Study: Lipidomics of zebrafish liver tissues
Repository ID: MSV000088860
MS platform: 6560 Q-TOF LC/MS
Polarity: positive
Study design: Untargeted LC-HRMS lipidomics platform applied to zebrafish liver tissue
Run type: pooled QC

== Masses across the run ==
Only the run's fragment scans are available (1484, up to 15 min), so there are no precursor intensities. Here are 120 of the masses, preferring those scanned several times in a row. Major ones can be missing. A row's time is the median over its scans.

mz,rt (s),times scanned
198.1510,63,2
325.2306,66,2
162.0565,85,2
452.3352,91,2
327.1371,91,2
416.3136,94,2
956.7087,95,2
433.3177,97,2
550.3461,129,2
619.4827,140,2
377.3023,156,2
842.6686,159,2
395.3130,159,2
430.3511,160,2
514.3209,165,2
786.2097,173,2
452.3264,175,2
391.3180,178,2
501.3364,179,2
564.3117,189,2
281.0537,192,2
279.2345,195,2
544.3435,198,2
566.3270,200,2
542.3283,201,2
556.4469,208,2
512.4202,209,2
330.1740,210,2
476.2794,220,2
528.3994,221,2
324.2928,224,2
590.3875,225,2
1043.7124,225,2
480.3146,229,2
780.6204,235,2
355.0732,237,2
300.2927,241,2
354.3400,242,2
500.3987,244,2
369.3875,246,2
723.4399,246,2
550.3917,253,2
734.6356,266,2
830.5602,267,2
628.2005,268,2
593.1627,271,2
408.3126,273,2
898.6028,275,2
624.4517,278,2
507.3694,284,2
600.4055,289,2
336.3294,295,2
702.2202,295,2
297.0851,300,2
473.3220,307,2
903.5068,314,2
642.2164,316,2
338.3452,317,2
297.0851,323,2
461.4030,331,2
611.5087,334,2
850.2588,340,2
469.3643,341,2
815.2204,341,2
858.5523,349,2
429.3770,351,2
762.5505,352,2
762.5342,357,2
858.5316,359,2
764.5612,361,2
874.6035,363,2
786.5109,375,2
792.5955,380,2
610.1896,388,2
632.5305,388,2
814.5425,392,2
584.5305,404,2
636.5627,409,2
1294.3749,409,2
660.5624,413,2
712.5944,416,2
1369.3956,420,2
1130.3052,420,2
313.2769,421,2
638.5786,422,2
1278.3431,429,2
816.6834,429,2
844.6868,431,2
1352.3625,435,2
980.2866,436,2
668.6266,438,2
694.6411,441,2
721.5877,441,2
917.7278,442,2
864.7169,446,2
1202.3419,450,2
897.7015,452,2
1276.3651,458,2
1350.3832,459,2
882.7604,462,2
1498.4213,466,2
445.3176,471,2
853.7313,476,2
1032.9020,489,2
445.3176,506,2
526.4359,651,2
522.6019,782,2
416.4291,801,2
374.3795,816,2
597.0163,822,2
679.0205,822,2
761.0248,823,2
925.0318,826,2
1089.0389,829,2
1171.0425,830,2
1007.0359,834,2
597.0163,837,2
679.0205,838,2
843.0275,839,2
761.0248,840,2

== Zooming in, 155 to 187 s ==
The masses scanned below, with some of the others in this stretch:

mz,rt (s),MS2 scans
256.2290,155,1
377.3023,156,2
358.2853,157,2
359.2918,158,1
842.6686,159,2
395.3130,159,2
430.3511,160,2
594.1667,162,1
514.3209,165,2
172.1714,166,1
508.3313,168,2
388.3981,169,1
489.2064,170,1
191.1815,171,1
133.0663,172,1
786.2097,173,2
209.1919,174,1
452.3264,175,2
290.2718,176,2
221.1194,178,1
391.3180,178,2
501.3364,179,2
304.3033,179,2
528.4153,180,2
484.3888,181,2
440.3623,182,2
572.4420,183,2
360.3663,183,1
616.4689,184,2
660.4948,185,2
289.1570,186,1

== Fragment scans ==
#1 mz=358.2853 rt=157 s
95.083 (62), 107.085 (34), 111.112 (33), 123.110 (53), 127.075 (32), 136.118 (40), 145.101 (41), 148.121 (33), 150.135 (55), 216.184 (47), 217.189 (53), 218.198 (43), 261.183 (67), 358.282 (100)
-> Fragments with one fitting formula: 145.101 C11H13+, 127.075 C7H11O2+.

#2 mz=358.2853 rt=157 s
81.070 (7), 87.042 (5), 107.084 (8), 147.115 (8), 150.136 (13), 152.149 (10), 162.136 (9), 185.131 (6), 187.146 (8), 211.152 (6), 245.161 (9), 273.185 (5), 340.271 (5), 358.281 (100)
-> Losses from the precursor: H2O to 340.271. Fragments with one fitting formula: 81.070 C6H9+.

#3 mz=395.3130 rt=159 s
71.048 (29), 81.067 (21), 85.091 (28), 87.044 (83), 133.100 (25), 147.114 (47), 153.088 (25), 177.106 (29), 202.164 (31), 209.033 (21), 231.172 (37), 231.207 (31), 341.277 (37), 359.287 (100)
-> Losses from the precursor: 2 H2O to 359.287, 3 H2O to 341.277. Fragments with one fitting formula: 87.044 C4H7O2+.

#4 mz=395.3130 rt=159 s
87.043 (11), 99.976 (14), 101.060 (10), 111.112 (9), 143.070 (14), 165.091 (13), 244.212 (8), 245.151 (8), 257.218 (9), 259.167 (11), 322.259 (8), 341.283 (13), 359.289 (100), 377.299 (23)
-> Losses from the precursor: H2O to 377.299. Fragments with one fitting formula: 165.091 C10H13O2+, 143.070 C7H11O3+, 101.060 C5H9O2+.

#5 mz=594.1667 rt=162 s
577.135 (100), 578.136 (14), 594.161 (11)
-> Tentative composition C30H28NO12+.

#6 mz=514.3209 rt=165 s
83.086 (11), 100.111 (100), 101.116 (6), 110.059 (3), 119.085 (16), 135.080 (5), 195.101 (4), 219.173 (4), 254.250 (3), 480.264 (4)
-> Tentative composition C30H44NO6+.
Fragment ions: 219.173: C15H23O+; 135.080: C9H11O+; 119.085: C9H11+; 100.111: C6H14N+; 83.086: C6H11+

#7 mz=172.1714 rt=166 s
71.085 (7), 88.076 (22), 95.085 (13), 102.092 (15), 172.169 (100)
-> Ion C10H22NO+, likely [M+H]+ of C10H21NO; structure open.
Fragment ions: 172.169: C10H22NO+ (precursor); 95.085: C7H11+; 88.076: C4H10NO+ (loss of C6H12); 71.085: C5H11+

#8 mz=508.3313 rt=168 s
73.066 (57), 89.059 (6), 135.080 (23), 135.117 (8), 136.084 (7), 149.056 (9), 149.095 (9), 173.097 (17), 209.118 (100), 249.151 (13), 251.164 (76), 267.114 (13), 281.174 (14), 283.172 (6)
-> Ion C28H46NO7+, likely [M+NH4]+ of C28H42O7; structure open. This scan alone may not settle the call.
Fragment ions: 281.174: C16H25O4+; 251.164: C15H23O3+; 249.151: C18H19N+•; 149.095: C10H13O+; 135.117: C10H15+; 135.080: C9H11O+; 73.066: C4H9O+

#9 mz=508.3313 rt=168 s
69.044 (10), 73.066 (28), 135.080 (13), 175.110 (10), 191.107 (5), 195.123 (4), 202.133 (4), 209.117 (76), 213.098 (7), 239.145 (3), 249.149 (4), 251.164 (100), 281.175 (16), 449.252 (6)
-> Ion C28H46NO7+, likely [M+NH4]+ of C28H42O7; structure open.
Fragment ions: 449.252: C25H37O7+ (loss of C3H9N); 251.164: C15H23O3+; 249.149: C15H21O3+; 209.117: C12H17O3+; 191.107: C12H15O2+; 135.080: C9H11O+; 73.066: C4H9O+
Possible structures for C28H42O7 [M+NH4]+ (probability): COCC(C)OCC(O)COc1ccc(C(C)(C)c2ccc(OCC(O)COC(C)C)cc2)cc1 (in silico): 0.16; something else: 0.84

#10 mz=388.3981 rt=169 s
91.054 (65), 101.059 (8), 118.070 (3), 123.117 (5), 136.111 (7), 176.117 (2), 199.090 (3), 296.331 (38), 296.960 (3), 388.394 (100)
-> [M]+ of C27H50N; a weak lead is N-Benzyldimethylstearyl ammonium, CCCCCCCCCCCCCCCCCC[N+](C)(C)Cc1ccccc1 or something close to it.
Fragment ions: 388.394: C27H50N+ (precursor); 296.331: C20H42N+ (loss of C7H8); 136.111: C9H14N+; 123.117: C9H15+; 91.054: C7H7+

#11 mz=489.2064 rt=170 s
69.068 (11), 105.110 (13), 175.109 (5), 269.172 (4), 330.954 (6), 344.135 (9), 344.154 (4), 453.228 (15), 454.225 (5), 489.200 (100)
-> Tentative composition C25H35ClNaO6+. Another ion of the same compound would help confirm this.

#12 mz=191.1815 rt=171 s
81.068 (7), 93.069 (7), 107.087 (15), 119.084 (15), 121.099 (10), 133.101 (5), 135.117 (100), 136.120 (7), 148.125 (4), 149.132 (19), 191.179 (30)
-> Composition C14H23+; not identified further. This scan alone may not settle the call.
Fragment ions: 191.179: C14H23+ (precursor); 149.132: C11H17+ (loss of C3H6); 135.117: C10H15+ (loss of C4H8); 133.101: C10H13+ (loss of C4H10); 93.069: C7H9+ (loss of C7H14)

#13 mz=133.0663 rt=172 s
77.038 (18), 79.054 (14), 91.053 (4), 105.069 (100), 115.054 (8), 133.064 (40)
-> Composition C9H9O+; not identified further.
Fragment ions: 133.064: C9H9O+ (precursor); 115.054: C9H7+ (loss of H2O); 105.069: C8H9+ (loss of CO); 79.054: C6H7+ (loss of C3H2O); 77.038: C6H5+ (loss of C3H4O)
Possible structures for C9H8O [M+H]+ (probability): cinnamaldehyde, O=CC=Cc1ccccc1: 0.15; tetracyclo[3.3.0.02,4.03,6]oct-7-ene-5-carbaldehyde, O=CC12C3C=CC1C1C3C12: 0.03; something else: 0.82

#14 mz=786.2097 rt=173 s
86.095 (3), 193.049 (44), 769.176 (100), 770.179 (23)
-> Likely O=C1OCCOC(=O)c2ccc(cc2)C(=O)OCCOC(=O)c2ccc(cc2)C(=O)OCCOC(=O)c2ccc(cc2)C(=O)OCCOC(=O)c2ccc1cc2 (C40H32O16, [M+NH4]+).
Fragment ions: 769.176: C40H33O16+ (loss of NH3); 193.049: C10H9O4+
Possible structures for C40H32O16 [M+NH4]+ (probability): O=C1OCCOC(=O)c2ccc(cc2)C(=O)OCCOC(=O)c2ccc(cc2)C(=O)OCCOC(=O)c2ccc(cc2)C(=O)OCCOC(=O)c2ccc1cc2: 0.72; something else: 0.28

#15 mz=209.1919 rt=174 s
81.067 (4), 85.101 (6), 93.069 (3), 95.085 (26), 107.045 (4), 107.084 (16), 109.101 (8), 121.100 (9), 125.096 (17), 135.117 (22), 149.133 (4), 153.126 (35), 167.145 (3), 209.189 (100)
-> Composition C14H25O+; not identified further.
Fragment ions: 209.189: C14H25O+ (precursor); 135.117: C10H15+ (loss of C4H10O); 125.096: C8H13O+ (loss of C6H12); 121.100: C9H13+ (loss of C5H12O); 109.101: C8H13+; 95.085: C7H11+; 93.069: C7H9+; 85.101: C6H13+

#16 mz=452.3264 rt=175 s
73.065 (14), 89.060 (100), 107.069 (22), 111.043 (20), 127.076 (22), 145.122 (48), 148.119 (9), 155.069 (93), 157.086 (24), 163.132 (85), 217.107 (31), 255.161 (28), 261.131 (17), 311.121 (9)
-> [M+NH4]+ of C22H42O8; best candidate, uncertain: Bis[2-(2-butoxyethoxy)ethyl] hexandioate, CCCCOCCOCCOC(=O)CCCCC(=O)OCCOCCOCCCC.
Fragment ions: 217.107: C10H17O5+; 163.132: C8H19O3+; 157.086: C8H13O3+; 155.069: C8H11O3+; 145.122: C8H17O2+; 127.076: C7H11O2+; 111.043: C6H7O2+; 107.069: C4H11O3+; 89.060: C4H9O2+; 73.065: C4H9O+
Possible structures for C22H42O8 [M+NH4]+ (probability): Bis[2-(2-butoxyethoxy)ethyl] hexandioate, CCCCOCCOCCOC(=O)CCCCC(=O)OCCOCCOCCCC: 0.69; bis[2-(2-butoxyethoxy)ethyl] 2-propylpropanedioate, CCCCOCCOCCOC(=O)C(CCC)C(=O)OCCOCCOCCCC: 0.03; something else: 0.28

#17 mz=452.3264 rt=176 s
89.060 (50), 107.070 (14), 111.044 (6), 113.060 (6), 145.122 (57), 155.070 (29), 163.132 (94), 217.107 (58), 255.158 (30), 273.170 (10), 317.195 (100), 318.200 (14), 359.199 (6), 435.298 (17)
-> Composition C22H46NO8+; not identified further.
Fragment ions: 217.107: C10H17O5+; 163.132: C8H19O3+; 155.070: C8H11O3+; 145.122: C8H17O2+; 113.060: C6H9O2+; 111.044: C6H7O2+; 107.070: C4H11O3+; 89.060: C4H9O2+

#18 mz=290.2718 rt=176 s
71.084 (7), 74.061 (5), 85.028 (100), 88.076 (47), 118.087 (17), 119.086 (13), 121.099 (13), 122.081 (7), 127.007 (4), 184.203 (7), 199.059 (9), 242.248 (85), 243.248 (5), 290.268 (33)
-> Ion C16H36NO3+, likely [M+H]+ of C16H35NO3; structure open.
Fragment ions: 290.268: C16H36NO3+ (precursor); 242.248: C15H32NO+ (loss of CH4O2); 122.081: C4H12NO3+; 119.086: C9H11+; 88.076: C4H10NO+; 85.028: C4H5O2+; 74.061: C3H8NO+; 71.084: C5H11+
Possible structures for C16H32O3 [M+NH4]+ (probability): 16-hydroxypalmitic acid, O=C(O)CCCCCCCCCCCCCCCO: 0.12; hydroxyhexadecanoate, CCCCCCCCCCCCCCC(O)C(=O)O: 0.06; something else: 0.82

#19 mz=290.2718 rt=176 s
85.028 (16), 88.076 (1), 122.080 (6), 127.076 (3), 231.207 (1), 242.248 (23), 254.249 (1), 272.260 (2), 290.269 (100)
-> Ion C16H36NO3+, likely [M+H]+ of C16H35NO3; structure open.
Fragment ions: 290.269: C16H36NO3+ (precursor); 242.248: C15H32NO+ (loss of CH4O2); 127.076: C7H11O2+; 88.076: C4H10NO+; 85.028: C4H5O2+
Possible structures (probability): hydroxyhexadecanoate, CCCCCCCCCCCCCCC(O)C(=O)O as [M+NH4]+: 0.12; 16-hydroxypalmitic acid, O=C(O)CCCCCCCCCCCCCCCO as [M+NH4]+: 0.04; N,N-bis(2-hydroxyethyl)dodecan-1-amine oxide, CCCCCCCCCCCC[N+]([O-])(CCO)CCO as [M+H]+: 0.03; something else: 0.81

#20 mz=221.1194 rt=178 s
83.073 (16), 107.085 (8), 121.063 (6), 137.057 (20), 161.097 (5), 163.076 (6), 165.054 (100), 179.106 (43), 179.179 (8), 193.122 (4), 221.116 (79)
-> Ion C13H17O3+, likely [M+H]+ of C13H16O3; structure open.
Fragment ions: 221.116: C13H17O3+ (precursor); 193.122: C12H17O2+ (loss of CO); 179.106: C11H15O2+ (loss of C2H2O); 165.054: C9H9O3+ (loss of C4H8); 107.085: C8H11+

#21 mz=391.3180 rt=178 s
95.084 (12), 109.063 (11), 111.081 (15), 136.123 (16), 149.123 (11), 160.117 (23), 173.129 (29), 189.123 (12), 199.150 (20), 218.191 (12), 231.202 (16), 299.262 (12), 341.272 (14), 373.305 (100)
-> Fragments with one fitting formula: 111.081 C7H11O+.

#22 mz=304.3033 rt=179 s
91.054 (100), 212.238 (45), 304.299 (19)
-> [M]+ of C21H38N; a weak lead is Benzododecinium, CCCCCCCCCCCC[N+](C)(C)Cc1ccccc1 or something close to it. Class: Benzene and substituted derivatives.
Fragment ions: 304.299: C21H38N+ (precursor); 212.238: C14H30N+ (loss of C7H8); 91.054: C7H7+

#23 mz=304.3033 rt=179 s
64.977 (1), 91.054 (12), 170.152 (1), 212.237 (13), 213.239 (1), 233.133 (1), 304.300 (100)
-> [M]+ of C21H38N: Benzododecinium, CCCCCCCCCCCC[N+](C)(C)Cc1ccccc1, or an isomer much like it. Class: Benzene and substituted derivatives.
Fragment ions: 304.300: C21H38N+ (precursor); 212.237: C14H30N+ (loss of C7H8); 91.054: C7H7+

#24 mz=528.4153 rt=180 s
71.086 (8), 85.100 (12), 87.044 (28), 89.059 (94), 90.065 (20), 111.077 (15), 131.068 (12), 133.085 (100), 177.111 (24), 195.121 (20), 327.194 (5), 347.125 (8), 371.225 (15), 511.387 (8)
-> Ion C26H58NO9+, likely [M+NH4]+ of C26H54O9; structure open.
Fragment ions: 195.121: C8H19O5+; 177.111: C8H17O4+; 133.085: C6H13O3+; 89.059: C4H9O2+; 87.044: C4H7O2+; 85.100: C6H13+; 71.086: C5H11+
Possible structures for C26H54O9 [M+NH4]+ (probability): CCCCCCCCCCC(O)COCCOCCOCCOCCOCCOCCOCCO: 0.15; OCCCCCCCCCCCCOCCOCCOCCOCCOCCOCCOCCO (in silico): 0.05; CCCCCCCCCCCC(O)OCCOCCOCCOCCOCCOCCOCCO (in silico): 0.03; something else: 0.77

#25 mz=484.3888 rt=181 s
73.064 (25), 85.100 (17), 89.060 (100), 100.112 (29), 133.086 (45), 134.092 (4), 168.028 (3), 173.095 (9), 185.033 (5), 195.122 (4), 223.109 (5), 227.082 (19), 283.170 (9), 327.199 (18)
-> Composition C24H54NO8+; not identified further. Class: Organooxygen compounds. This scan alone may not settle the call.
Fragment ions: 195.122: C8H19O5+; 173.095: C12H13O+; 133.086: C6H13O3+; 89.060: C4H9O2+; 85.100: C6H13+; 73.064: C4H9O+

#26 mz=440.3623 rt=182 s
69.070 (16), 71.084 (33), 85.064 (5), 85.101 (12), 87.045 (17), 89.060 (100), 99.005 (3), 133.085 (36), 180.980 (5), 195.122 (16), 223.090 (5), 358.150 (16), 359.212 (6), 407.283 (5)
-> [M+NH4]+ of C22H46O7; a weak lead is CCCCCCCCCCOCCOCCOCCOCCOCCOCCO or something close to it.
Fragment ions: 195.122: C8H19O5+; 133.085: C6H13O3+; 89.060: C4H9O2+; 85.101: C6H13+; 85.064: C5H9O+; 71.084: C5H11+; 69.070: C5H9+
Possible structures for C22H46O7 [M+NH4]+ (probability): CCCCCCCCCCOCCOCCOCCOCCOCCOCCO: 0.29; something else: 0.71

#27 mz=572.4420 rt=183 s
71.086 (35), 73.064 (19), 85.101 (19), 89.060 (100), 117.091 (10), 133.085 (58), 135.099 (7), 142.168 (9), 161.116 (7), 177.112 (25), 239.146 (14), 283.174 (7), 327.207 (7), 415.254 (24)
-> [M+NH4]+ of C28H58O10; a weak lead is CCCCCCCCCCOCCOCCOCCOCCOCCOCCOCCOCCOCCO or something close to it.
Fragment ions: 283.174: C12H27O7+; 177.112: C8H17O4+; 117.091: C6H13O2+; 89.060: C4H9O2+; 85.101: C6H13+; 73.064: C4H9O+; 71.086: C5H11+
Possible structures for C28H58O10 [M+NH4]+ (probability): CCCCCCCCCCOCCOCCOCCOCCOCCOCCOCCOCCOCCO: 0.31; something else: 0.69

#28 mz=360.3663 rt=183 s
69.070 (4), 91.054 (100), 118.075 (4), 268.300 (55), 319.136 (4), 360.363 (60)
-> [M]+ of C25H46N: Cetalkonium, CCCCCCCCCCCCCCCC[N+](C)(C)Cc1ccccc1, or an isomer much like it.
Fragment ions: 360.363: C25H46N+ (precursor); 268.300: C18H38N+ (loss of C7H8); 91.054: C7H7+; 69.070: C5H9+

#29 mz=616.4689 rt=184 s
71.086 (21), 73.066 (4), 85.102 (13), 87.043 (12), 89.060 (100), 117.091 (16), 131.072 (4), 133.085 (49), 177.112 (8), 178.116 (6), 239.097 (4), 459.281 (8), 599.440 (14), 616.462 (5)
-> [M+NH4]+ of C30H62O11; a weak lead is CCCCCCCCCCOCCOCCOCCOCCOCCOCCOCCOCCOCCOCCO or something close to it. Class: Organooxygen compounds.
Fragment ions: 616.462: C30H66NO11+ (precursor); 177.112: C8H17O4+; 133.085: C6H13O3+; 117.091: C6H13O2+; 89.060: C4H9O2+; 87.043: C4H7O2+; 85.102: C6H13+; 71.086: C5H11+
Possible structures for C30H62O11 [M+NH4]+ (probability): CCCCCCCCCCOCCOCCOCCOCCOCCOCCOCCOCCOCCOCCO: 0.27; something else: 0.73

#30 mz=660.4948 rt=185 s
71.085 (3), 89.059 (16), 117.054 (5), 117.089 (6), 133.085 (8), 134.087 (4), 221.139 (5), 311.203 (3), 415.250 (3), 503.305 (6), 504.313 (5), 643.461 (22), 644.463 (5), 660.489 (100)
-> Tentative composition C32H70NO12+.
Fragment ions: 660.489: C32H70NO12+ (precursor); 643.461: C32H67O12+ (loss of NH3); 503.305: C22H47O12+; 133.085: C6H13O3+; 117.054: C5H9O3+; 89.059: C4H9O2+; 71.085: C5H11+

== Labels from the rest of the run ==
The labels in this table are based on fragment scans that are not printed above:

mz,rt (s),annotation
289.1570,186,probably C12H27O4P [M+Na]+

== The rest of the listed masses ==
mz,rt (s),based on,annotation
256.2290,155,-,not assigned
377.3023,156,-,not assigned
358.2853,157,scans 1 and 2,not assigned
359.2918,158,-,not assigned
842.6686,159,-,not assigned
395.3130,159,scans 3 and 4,not assigned
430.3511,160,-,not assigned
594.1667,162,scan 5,tentatively C30H28NO12+
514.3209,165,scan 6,tentatively C30H44NO6+
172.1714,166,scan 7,probably C10H21NO [M+H]+
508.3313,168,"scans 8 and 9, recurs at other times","probably C28H42O7 [M+NH4]+ (perhaps background, or a peak's tail)"
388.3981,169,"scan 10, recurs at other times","tentatively N-Benzyldimethylstearyl ammonium or an isomer, C27H50N [M]+, usually a lab contaminant (perhaps background, or a peak's tail)"
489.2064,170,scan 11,tentatively C25H35ClNaO6+
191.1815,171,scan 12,probably C14H23+
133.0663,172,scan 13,C9H9O+
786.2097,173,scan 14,"likely O=C1OCCOC(=O)c2ccc(cc2)C(=O)OCCOC(=O)c2ccc(cc2)C(=O)OCCOC(=O)c2ccc(cc2)C(=O)OCCOC(=O)c2ccc1cc2, C40H32O16 [M+NH4]+, usually a lab contaminant"
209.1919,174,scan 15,C14H25O+
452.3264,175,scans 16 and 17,"tentatively Bis[2-(2-butoxyethoxy)ethyl] hexandioate, C22H42O8 [M+NH4]+, usually a lab contaminant"
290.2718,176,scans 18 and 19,probably C16H35NO3 [M+H]+
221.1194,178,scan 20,probably C13H16O3 [M+H]+
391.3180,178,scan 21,not assigned
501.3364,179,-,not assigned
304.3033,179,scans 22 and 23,"Benzododecinium or an isomer, C21H38N [M]+, usually a lab contaminant"
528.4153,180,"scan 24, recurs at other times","probably C26H54O9 [M+NH4]+ (perhaps background, or a peak's tail)"
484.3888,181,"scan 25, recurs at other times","probably C24H54NO8+ (perhaps background, or a peak's tail)"
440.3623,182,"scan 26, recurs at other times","tentatively CCCCCCCCCCOCCOCCOCCOCCOCCOCCO or an isomer, C22H46O7 [M+NH4]+, usually a lab contaminant (perhaps background, or a peak's tail)"
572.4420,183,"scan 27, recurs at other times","tentatively CCCCCCCCCCOCCOCCOCCOCCOCCOCCOCCOCCOCCO or an isomer, C28H58O10 [M+NH4]+, usually a lab contaminant (perhaps background, or a peak's tail)"
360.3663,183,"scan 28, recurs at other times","Cetalkonium or an isomer, C25H46N [M]+, usually a lab contaminant (perhaps background, or a peak's tail)"
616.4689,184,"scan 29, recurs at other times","tentatively CCCCCCCCCCOCCOCCOCCOCCOCCOCCOCCOCCOCCOCCO or an isomer, C30H62O11 [M+NH4]+, usually a lab contaminant (perhaps background, or a peak's tail)"
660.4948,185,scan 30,tentatively C32H70NO12+